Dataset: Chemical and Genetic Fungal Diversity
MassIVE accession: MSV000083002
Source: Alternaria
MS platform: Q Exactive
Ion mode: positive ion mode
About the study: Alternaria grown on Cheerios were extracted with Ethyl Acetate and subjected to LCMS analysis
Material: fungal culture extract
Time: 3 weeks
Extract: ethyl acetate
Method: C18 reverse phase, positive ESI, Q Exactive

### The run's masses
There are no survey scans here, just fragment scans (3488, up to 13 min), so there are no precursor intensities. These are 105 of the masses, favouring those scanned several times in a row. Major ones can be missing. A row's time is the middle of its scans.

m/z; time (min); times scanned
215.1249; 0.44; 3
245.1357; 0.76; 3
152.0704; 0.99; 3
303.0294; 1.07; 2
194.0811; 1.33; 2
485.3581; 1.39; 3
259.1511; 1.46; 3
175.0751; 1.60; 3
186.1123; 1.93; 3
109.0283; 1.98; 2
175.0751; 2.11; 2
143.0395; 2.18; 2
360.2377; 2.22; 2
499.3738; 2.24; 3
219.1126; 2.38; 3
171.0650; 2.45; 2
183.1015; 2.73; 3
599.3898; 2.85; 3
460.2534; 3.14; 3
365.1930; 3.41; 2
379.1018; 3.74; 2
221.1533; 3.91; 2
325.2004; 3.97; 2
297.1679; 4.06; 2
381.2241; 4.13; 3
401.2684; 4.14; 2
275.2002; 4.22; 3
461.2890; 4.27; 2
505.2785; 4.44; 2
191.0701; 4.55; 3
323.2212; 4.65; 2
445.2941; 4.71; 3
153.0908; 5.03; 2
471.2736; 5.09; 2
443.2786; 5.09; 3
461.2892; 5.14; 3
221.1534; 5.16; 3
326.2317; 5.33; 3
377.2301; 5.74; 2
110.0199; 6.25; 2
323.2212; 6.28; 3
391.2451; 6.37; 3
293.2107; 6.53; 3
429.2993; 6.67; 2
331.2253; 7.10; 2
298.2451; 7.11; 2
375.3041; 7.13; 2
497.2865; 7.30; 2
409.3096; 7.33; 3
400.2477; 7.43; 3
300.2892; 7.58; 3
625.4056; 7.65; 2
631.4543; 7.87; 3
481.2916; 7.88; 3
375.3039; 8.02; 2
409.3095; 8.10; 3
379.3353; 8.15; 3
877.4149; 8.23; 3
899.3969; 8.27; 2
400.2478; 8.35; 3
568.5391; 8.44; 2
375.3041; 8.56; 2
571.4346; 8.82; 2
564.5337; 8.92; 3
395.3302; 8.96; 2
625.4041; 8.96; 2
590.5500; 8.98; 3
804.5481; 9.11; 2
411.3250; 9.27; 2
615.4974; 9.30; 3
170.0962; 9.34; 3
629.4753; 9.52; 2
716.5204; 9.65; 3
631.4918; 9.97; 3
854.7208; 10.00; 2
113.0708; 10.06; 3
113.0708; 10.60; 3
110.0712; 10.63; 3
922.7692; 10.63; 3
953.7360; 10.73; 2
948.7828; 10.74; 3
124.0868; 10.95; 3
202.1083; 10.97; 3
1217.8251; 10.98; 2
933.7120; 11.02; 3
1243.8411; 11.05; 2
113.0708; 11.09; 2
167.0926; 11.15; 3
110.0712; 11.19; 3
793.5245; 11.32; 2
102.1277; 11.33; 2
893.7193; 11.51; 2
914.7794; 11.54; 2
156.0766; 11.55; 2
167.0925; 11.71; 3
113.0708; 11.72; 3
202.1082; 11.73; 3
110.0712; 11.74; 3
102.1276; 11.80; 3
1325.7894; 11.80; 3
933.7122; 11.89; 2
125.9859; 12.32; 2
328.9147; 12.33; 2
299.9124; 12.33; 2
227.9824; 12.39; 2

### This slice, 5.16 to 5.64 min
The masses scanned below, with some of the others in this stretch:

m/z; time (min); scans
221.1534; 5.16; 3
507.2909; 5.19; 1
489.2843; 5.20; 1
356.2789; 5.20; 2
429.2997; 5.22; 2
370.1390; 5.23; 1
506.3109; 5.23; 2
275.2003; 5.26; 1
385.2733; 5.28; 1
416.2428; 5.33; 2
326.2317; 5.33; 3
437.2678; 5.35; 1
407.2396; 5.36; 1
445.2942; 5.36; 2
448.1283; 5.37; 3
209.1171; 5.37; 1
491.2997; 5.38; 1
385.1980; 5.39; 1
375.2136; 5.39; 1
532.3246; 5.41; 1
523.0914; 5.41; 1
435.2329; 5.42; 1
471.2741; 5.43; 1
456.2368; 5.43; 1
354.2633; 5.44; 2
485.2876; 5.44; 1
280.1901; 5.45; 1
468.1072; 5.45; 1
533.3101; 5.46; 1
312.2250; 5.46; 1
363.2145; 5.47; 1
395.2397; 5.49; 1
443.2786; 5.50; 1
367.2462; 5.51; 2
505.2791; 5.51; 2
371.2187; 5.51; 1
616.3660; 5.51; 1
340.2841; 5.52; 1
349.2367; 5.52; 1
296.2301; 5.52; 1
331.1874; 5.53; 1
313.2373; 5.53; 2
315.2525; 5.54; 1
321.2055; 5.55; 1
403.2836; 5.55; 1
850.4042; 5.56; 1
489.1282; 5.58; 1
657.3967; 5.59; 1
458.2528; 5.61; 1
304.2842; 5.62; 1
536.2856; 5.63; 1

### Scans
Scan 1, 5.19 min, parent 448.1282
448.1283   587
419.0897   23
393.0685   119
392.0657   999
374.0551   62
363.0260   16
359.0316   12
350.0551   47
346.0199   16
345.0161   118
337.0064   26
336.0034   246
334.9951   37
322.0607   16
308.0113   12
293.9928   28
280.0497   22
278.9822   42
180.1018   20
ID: Likely metal adduct ion. (p = 0.50)

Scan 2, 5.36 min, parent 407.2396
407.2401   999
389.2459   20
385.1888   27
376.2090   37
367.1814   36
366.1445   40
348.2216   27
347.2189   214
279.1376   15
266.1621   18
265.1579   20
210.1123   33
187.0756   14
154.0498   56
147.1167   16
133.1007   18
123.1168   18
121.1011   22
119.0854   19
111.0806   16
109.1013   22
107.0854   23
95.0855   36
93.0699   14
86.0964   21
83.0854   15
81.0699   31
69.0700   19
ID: Best ion formula, uncertain: C21H36NaO6+. (p = 0.83).
Peaks:
  69.0700 C5H9+
  81.0699 C6H9+
  83.0854 C6H11+
  93.0699 C7H9+
  95.0855 C7H11+
  107.0854 C8H11+
  109.1013 C8H13+
  111.0806 C7H11O+
  119.0854 C9H11+
  123.1168 C9H15+
  133.1007 C10H13+
  147.1167 C11H15+
  187.0756 C12H11O2+
  265.1579 C19H21O+
  347.2189 C19H32NaO4+ (C2H4O2 lost)
  407.2401 C21H36NaO6+ (precursor)

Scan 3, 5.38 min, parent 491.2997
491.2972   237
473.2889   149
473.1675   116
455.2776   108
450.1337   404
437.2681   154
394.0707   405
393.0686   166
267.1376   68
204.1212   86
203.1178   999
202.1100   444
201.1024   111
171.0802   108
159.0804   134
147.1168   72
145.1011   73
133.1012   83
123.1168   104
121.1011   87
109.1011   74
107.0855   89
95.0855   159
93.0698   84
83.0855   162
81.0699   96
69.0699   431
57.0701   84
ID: Composition C28H43O7+; not identified further. This scan alone may not settle the call. Some main peaks are unassigned, so the spectrum may be mixed.

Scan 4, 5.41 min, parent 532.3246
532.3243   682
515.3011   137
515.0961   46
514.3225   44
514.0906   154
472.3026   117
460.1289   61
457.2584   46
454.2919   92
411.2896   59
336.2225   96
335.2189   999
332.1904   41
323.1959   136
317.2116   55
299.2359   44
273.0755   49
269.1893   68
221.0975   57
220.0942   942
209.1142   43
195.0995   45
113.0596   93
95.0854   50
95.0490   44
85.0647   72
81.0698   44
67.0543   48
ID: Ion C28H47NNaO7+, likely [M+Na]+ of C28H47NO7; structure open. This scan alone may not settle the call. (p = 0.71).
Peaks:
  67.0543 C5H7+
  81.0698 C6H9+
  85.0647 C5H9O+
  95.0490 C6H7O+
  95.0854 C7H11+
  113.0596 C6H9O2+
  195.0995 C9H16NaO3+
  209.1142 C10H18NaO3+
  220.0942 C10H15NNaO3+
  269.1893 C19H25O+
  273.0755 C15H13O5+
  299.2359 C21H31O+
  317.2116 C20H29O3+
  335.2189 C18H32NaO4+ (C10H15NO3 lost)
  411.2896 C27H39O3+
  454.2919 C26H41NNaO4+ (C2H6O3 lost)
  472.3026 C26H43NNaO5+ (C2H4O2 lost)
  532.3243 C28H47NNaO7+ (precursor)

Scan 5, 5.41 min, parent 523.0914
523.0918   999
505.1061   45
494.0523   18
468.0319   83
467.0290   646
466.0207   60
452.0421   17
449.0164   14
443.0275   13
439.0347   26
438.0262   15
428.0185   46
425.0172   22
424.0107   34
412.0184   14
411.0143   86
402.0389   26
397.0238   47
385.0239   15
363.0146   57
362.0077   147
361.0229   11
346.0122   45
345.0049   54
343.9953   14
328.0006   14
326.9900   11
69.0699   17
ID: Neutral losses: C4H8 to 467.0290. Candidate ion formulas, none certain: C24H19N4O8S+, score 0.08. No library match.

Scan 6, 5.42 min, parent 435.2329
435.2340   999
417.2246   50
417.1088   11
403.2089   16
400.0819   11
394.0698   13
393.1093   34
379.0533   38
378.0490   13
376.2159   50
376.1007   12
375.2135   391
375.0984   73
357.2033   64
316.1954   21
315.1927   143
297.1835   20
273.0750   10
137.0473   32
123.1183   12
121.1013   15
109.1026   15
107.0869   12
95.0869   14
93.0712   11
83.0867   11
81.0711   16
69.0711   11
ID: No formula scored well. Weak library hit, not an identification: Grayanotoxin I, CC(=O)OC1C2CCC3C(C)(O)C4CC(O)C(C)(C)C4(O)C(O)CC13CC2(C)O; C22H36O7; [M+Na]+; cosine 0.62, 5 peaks.

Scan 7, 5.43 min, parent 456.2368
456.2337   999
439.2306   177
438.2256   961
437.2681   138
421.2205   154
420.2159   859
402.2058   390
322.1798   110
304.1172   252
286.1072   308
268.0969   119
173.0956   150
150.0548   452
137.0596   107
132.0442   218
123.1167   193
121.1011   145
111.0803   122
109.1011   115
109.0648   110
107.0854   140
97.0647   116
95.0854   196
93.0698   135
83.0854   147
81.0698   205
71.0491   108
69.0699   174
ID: Neutral losses: H2O to 438.2256, 2 H2O to 420.2159, 3 H2O to 402.2058. Candidate ion formulas, none certain: C26H34NO6+, score 0.89. Under C26H34NO6+: peaks explained: 438.2256 C26H32NO5+, 420.2159 C26H30NO4+, 402.2058 C26H28NO3+, 322.1798 C21H24NO2+, 304.1172 C16H18NO5+, 286.1072 C16H16NO4+, 268.0969 C16H14NO3+, 173.0956 C12H13O+, 150.0548 C8H8NO2+, 137.0596 C8H9O2+, 132.0442 C8H6NO+, 123.1167 C9H15+, 111.0803 C7H11O+, 109.1011 C8H13+, 109.0648 C7H9O+, 107.0854 C8H11+, 97.0647 C6H9O+, 95.0854 C7H11+, 93.0698 C7H9+, 83.0854 C6H11+, 81.0698 C6H9+, 71.0491 C4H7O+, 69.0699 C5H9+. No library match.

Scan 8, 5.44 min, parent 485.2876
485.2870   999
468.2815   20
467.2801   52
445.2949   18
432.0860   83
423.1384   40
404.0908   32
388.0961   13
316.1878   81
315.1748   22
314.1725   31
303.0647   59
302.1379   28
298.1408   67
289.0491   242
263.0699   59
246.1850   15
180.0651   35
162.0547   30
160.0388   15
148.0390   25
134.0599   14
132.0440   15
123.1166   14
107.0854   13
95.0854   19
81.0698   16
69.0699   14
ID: Ion C27H42NaO6+, likely [M+Na]+ of C27H42O6; structure open.

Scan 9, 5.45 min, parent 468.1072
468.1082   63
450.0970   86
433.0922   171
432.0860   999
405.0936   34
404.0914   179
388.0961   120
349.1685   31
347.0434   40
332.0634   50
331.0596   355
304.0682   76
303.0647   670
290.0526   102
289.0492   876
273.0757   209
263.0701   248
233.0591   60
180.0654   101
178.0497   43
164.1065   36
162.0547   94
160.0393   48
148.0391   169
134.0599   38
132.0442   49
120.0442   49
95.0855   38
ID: Ion C27H18NO7+, likely [M+H]+ of C27H17NO7; structure open. (p = 0.85).
Peaks:
  120.0442 C7H6NO+
  132.0442 C8H6NO+
  148.0391 C8H6NO2+
  160.0393 C9H6NO2+
  162.0547 C9H8NO2+
  178.0497 C9H8NO3+
  233.0591 C16H9O2+
  263.0701 C17H11O3+
  303.0647 C19H11O4+ (C8H7NO3 lost)
  331.0596 C20H11O5+ (C7H7NO2 lost)
  388.0961 C26H14NO3+ (CH4O4 lost)
  404.0914 C26H14NO4+ (CH2O2 + H2O lost)
  432.0860 C27H14NO5+ (2 H2O lost)
  450.0970 C27H16NO6+ (H2O lost)
  468.1082 C27H18NO7+ (precursor)

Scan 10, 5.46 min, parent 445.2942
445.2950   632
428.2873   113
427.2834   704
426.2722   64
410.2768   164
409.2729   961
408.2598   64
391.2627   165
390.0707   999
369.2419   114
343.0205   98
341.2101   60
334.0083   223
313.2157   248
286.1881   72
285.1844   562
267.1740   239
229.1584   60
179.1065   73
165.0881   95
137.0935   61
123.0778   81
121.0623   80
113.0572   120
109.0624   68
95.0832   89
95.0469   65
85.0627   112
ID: Ion C27H41O5+, likely [M+H]+ of C27H40O5; structure open. (p = 0.80).
Peaks:
  179.1065 C11H15O2+
  229.1584 C16H21O+
  267.1740 C19H23O+ (C8H18O4 lost)
  285.1844 C19H25O2+ (C8H16O3 lost)
  313.2157 C21H29O2+ (C6H12O3 lost)
  341.2101 C22H29O3+ (C5H12O2 lost)
  369.2419 C24H33O3+ (C3H8O2 lost)
  391.2627 C27H35O2+ (3 H2O lost)
  409.2729 C27H37O3+ (2 H2O lost)
  427.2834 C27H39O4+ (H2O lost)
  445.2950 C27H41O5+ (precursor)

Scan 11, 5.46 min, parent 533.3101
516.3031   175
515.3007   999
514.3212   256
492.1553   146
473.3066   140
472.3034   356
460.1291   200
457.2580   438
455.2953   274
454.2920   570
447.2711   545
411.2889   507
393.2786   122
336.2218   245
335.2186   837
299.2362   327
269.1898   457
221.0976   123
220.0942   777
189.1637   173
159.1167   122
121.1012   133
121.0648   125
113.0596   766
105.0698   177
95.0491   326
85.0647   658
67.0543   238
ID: Best ion formula, uncertain: C30H45O8+. (p = 0.88).
Peaks:
  67.0543 C5H7+
  85.0647 C5H9O+
  95.0491 C6H7O+
  105.0698 C8H9+
  113.0596 C6H9O2+
  121.0648 C8H9O+
  159.1167 C12H15+
  189.1637 C14H21+
  269.1898 C19H25O+
  299.2362 C21H31O+
  393.2786 C27H37O2+ (C3H8O6 lost)
  411.2889 C27H39O3+ (C3H6O5 lost)
  454.2920 C25H42O7+•
  457.2580 C27H37O6+ (C3H8O2 lost)
  515.3007 C30H43O7+ (H2O lost)

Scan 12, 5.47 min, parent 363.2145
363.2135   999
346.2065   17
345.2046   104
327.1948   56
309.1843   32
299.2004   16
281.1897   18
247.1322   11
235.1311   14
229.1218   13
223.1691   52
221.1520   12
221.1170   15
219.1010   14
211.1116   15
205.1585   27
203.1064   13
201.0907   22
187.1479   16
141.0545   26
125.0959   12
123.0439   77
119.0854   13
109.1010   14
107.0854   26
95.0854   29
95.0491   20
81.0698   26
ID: Neutral losses: H2O to 345.2046. By mass alone: 141.0545 C7H9O3+, 125.0959 C8H13O+, 123.0439 C7H7O2+, 119.0854 C9H11+, 109.1010 C8H13+, 107.0854 C8H11+, 95.0854 C7H11+, 95.0491 C6H7O+, 81.0698 C6H9+. No formula scored well. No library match.

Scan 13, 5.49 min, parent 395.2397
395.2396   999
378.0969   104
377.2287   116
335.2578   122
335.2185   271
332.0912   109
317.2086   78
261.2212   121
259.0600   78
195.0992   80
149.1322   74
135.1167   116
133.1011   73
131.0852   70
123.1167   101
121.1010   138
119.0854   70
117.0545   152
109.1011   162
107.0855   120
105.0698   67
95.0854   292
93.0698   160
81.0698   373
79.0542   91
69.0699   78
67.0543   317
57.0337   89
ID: Ion C20H36NaO6+, likely [M+Na]+ of C20H36O6; structure open. This scan alone may not settle the call. (p = 0.91).
Peaks:
  57.0337 C3H5O+
  67.0543 C5H7+
  69.0699 C5H9+
  79.0542 C6H7+
  81.0698 C6H9+
  93.0698 C7H9+
  95.0854 C7H11+
  105.0698 C8H9+
  107.0855 C8H11+
  109.1011 C8H13+
  117.0545 C5H9O3+
  119.0854 C9H11+
  123.1167 C9H15+
  131.0852 C10H11+
  133.1011 C10H13+
  135.1167 C10H15+
  149.1322 C11H17+
  195.0992 C9H16NaO3+
  261.2212 C18H29O+
  317.2086 C18H30NaO3+ (C2H6O3 lost)
  335.2185 C18H32NaO4+ (C2H4O2 lost)
  377.2287 C20H34NaO5+ (H2O lost)
  395.2396 C20H36NaO6+ (precursor)

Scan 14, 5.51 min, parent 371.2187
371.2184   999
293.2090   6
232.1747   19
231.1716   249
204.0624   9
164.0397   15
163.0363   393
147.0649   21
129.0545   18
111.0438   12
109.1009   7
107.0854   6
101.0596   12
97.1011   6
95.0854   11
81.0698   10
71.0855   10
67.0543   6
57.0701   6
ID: Ion C21H32NaO4+, likely [M+Na]+ of C21H32O4; structure open. (p = 0.90).
Peaks:
  129.0545 C6H9O3+
  147.0649 C6H11O4+
  163.0363 C7H8NaO3+
  231.1716 C14H24NaO+ (C7H8O3 lost)
  371.2184 C21H32NaO4+ (precursor)
Structure candidates for C21H32O4 [M+Na]+, most likely first:
  0.06 ACTG toxin B, CC(C)=CCC=C(C)C1CCC(C)(O)C1CC1=C(O)CCC(O)C1=O
  0.06 CC(C)=CCCC(C)C1(O)CCC2(C)OC3=C(CC21)C(=O)C(O)CC3
  0.04 Tricycloalternarene I, CC(C)=CCCC(C)(O)C1CCC2(C)OC3=C(CC12)C(=O)C(O)CC3
  0.84 none of these

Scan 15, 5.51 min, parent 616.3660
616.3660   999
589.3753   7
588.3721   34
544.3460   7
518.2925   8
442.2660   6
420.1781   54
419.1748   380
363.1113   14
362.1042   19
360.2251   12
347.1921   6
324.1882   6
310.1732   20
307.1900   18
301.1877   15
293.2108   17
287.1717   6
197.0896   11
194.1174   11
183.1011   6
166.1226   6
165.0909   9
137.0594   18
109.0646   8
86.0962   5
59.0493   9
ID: Best ion formula, uncertain: C30H51N5NaO7+.

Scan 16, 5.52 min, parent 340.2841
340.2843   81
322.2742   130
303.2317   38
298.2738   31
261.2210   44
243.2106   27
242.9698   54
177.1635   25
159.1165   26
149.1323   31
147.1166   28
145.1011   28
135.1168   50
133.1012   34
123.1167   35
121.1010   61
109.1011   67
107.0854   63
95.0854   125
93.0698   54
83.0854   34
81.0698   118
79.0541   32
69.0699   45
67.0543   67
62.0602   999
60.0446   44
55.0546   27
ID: Ion C20H38NO3+, likely [M+H]+ of C20H37NO3; structure open. (p = 0.83).
Peaks:
  60.0446 C2H6NO+
  62.0602 C2H8NO+
  67.0543 C5H7+
  69.0699 C5H9+
  81.0698 C6H9+
  93.0698 C7H9+
  95.0854 C7H11+
  107.0854 C8H11+
  109.1011 C8H13+
  135.1168 C10H15+
  261.2210 C18H29O+
  322.2742 C20H36NO2+ (H2O lost)
  340.2843 C20H38NO3+ (precursor)

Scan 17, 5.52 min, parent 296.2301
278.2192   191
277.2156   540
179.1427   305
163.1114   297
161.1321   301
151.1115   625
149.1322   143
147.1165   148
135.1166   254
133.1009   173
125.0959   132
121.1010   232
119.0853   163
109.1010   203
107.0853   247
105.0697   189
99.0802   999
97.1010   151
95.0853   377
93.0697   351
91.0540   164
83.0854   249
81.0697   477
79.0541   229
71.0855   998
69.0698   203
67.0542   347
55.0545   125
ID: Composition C18H31O3+; not identified further. The selected precursor is its M+1 isotope peak. (p = 0.98)

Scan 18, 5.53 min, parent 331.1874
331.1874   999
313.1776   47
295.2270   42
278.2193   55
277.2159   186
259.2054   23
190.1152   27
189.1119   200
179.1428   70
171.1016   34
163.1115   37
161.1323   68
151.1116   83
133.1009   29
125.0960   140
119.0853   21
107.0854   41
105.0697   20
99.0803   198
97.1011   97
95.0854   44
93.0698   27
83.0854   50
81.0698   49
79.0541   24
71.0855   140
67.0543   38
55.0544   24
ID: Ion C18H28NaO4+, likely [M+Na]+ of C18H28O4; structure open. (p = 0.90).
Peaks:
  55.0544 C4H7+
  67.0543 C5H7+
  71.0855 C5H11+
  79.0541 C6H7+
  81.0698 C6H9+
  83.0854 C6H11+
  93.0698 C7H9+
  95.0854 C7H11+
  97.1011 C7H13+
  99.0803 C6H11O+
  105.0697 C8H9+
  107.0854 C8H11+
  119.0853 C9H11+
  125.0960 C8H13O+
  133.1009 C10H13+ (C8H15NaO4 lost)
  151.1116 C10H15O+ (C8H13NaO3 lost)
  161.1323 C12H17+ (C6H11NaO4 lost)
  163.1115 C11H15O+ (C7H13NaO3 lost)
  171.1016 C9H15O3+ (C9H13NaO lost)
  179.1428 C12H19O+ (C6H9NaO3 lost)
  189.1119 C9H17O4+ (C9H11Na lost)
  313.1776 C18H26NaO3+ (H2O lost)
  331.1874 C18H28NaO4+ (precursor)

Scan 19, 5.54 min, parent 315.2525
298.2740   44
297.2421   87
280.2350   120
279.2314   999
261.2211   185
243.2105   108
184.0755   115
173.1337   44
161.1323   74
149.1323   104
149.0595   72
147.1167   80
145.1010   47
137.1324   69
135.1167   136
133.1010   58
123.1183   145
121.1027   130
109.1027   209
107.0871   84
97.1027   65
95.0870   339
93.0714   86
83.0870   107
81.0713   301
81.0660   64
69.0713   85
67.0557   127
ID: Composition C18H35O4+; not identified further. This scan alone may not settle the call.

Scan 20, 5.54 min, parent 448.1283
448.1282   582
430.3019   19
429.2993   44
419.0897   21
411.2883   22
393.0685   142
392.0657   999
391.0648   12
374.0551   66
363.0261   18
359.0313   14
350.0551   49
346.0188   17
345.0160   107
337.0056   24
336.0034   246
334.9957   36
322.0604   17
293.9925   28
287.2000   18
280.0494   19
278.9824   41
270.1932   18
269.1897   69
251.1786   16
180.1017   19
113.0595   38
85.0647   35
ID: Likely metal adduct ion. (p = 0.50)

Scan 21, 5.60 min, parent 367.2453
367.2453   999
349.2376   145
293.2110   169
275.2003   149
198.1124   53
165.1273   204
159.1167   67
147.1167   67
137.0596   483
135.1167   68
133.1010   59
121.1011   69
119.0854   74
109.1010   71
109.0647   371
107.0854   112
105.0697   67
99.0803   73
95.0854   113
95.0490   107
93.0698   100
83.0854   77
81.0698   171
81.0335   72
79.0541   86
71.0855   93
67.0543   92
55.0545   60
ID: By mass alone: 165.1273 C11H17O+, 159.1167 C12H15+, 147.1167 C11H15+, 137.0596 C8H9O2+, 135.1167 C10H15+, 133.1010 C10H13+, 119.0854 C9H11+, 109.1010 C8H13+, 109.0647 C7H9O+, 107.0854 C8H11+, 105.0697 C8H9+, 99.0803 C6H11O+, 95.0854 C7H11+, 95.0490 C6H7O+, 93.0698 C7H9+, 83.0854 C6H11+, 81.0698 C6H9+, 81.0335 C5H5O+, 79.0541 C6H7+, 71.0855 C5H11+, 67.0543 C5H7+, 55.0545 C4H7+. Candidate ion formulas, none certain: C19H36NaO5+, score 0.29. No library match.

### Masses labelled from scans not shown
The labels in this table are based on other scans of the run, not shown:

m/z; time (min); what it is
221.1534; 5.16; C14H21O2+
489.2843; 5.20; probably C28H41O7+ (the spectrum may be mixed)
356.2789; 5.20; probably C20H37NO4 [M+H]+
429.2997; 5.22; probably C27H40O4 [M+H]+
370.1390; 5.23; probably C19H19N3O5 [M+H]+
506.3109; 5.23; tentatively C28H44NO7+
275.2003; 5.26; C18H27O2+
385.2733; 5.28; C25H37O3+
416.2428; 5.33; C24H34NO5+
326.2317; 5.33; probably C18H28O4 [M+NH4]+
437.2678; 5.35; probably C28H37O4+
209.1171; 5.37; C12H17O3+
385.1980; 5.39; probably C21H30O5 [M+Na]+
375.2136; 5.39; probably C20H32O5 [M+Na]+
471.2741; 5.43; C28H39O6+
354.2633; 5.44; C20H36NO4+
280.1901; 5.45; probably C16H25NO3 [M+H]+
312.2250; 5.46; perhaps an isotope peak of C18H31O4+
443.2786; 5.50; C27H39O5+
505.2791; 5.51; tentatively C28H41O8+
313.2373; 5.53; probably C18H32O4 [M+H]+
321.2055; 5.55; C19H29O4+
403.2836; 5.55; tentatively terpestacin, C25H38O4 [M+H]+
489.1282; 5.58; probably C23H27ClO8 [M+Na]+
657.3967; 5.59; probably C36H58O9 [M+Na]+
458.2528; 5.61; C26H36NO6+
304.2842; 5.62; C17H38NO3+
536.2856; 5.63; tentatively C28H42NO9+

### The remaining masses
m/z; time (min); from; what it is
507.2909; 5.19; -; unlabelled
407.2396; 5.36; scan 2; tentatively C21H36NaO6+
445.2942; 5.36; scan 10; probably C27H40O5 [M+H]+
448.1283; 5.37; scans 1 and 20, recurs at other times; probably a metal adduct ion (perhaps background, or a peak's tail)
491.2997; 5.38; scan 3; probably C28H43O7+ (the spectrum may be mixed)
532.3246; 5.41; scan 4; probably C28H47NO7 [M+Na]+
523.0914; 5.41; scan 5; unlabelled
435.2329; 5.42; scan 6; unlabelled
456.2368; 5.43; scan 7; unlabelled
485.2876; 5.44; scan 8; probably C27H42O6 [M+Na]+
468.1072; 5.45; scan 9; probably C27H17NO7 [M+H]+
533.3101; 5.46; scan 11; tentatively C30H45O8+
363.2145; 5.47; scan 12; unlabelled
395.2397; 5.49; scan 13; probably C20H36O6 [M+Na]+
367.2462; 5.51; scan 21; unlabelled
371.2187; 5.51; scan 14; probably C21H32O4 [M+Na]+
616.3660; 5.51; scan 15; tentatively C30H51N5NaO7+
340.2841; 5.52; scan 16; probably C20H37NO3 [M+H]+
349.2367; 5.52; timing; probably [M+H]+ of the molecule that gives 371.2187 (C21H32O4)
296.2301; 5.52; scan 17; perhaps an isotope peak of C18H31O3+
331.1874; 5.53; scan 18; probably C18H28O4 [M+Na]+
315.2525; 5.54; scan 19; probably C18H35O4+
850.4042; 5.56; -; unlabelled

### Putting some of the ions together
- At 5.51 min, 2 masses probably come from one molecule, C21H32O4: 371.2187 [M+Na]+ and 349.2367 [M+H]+.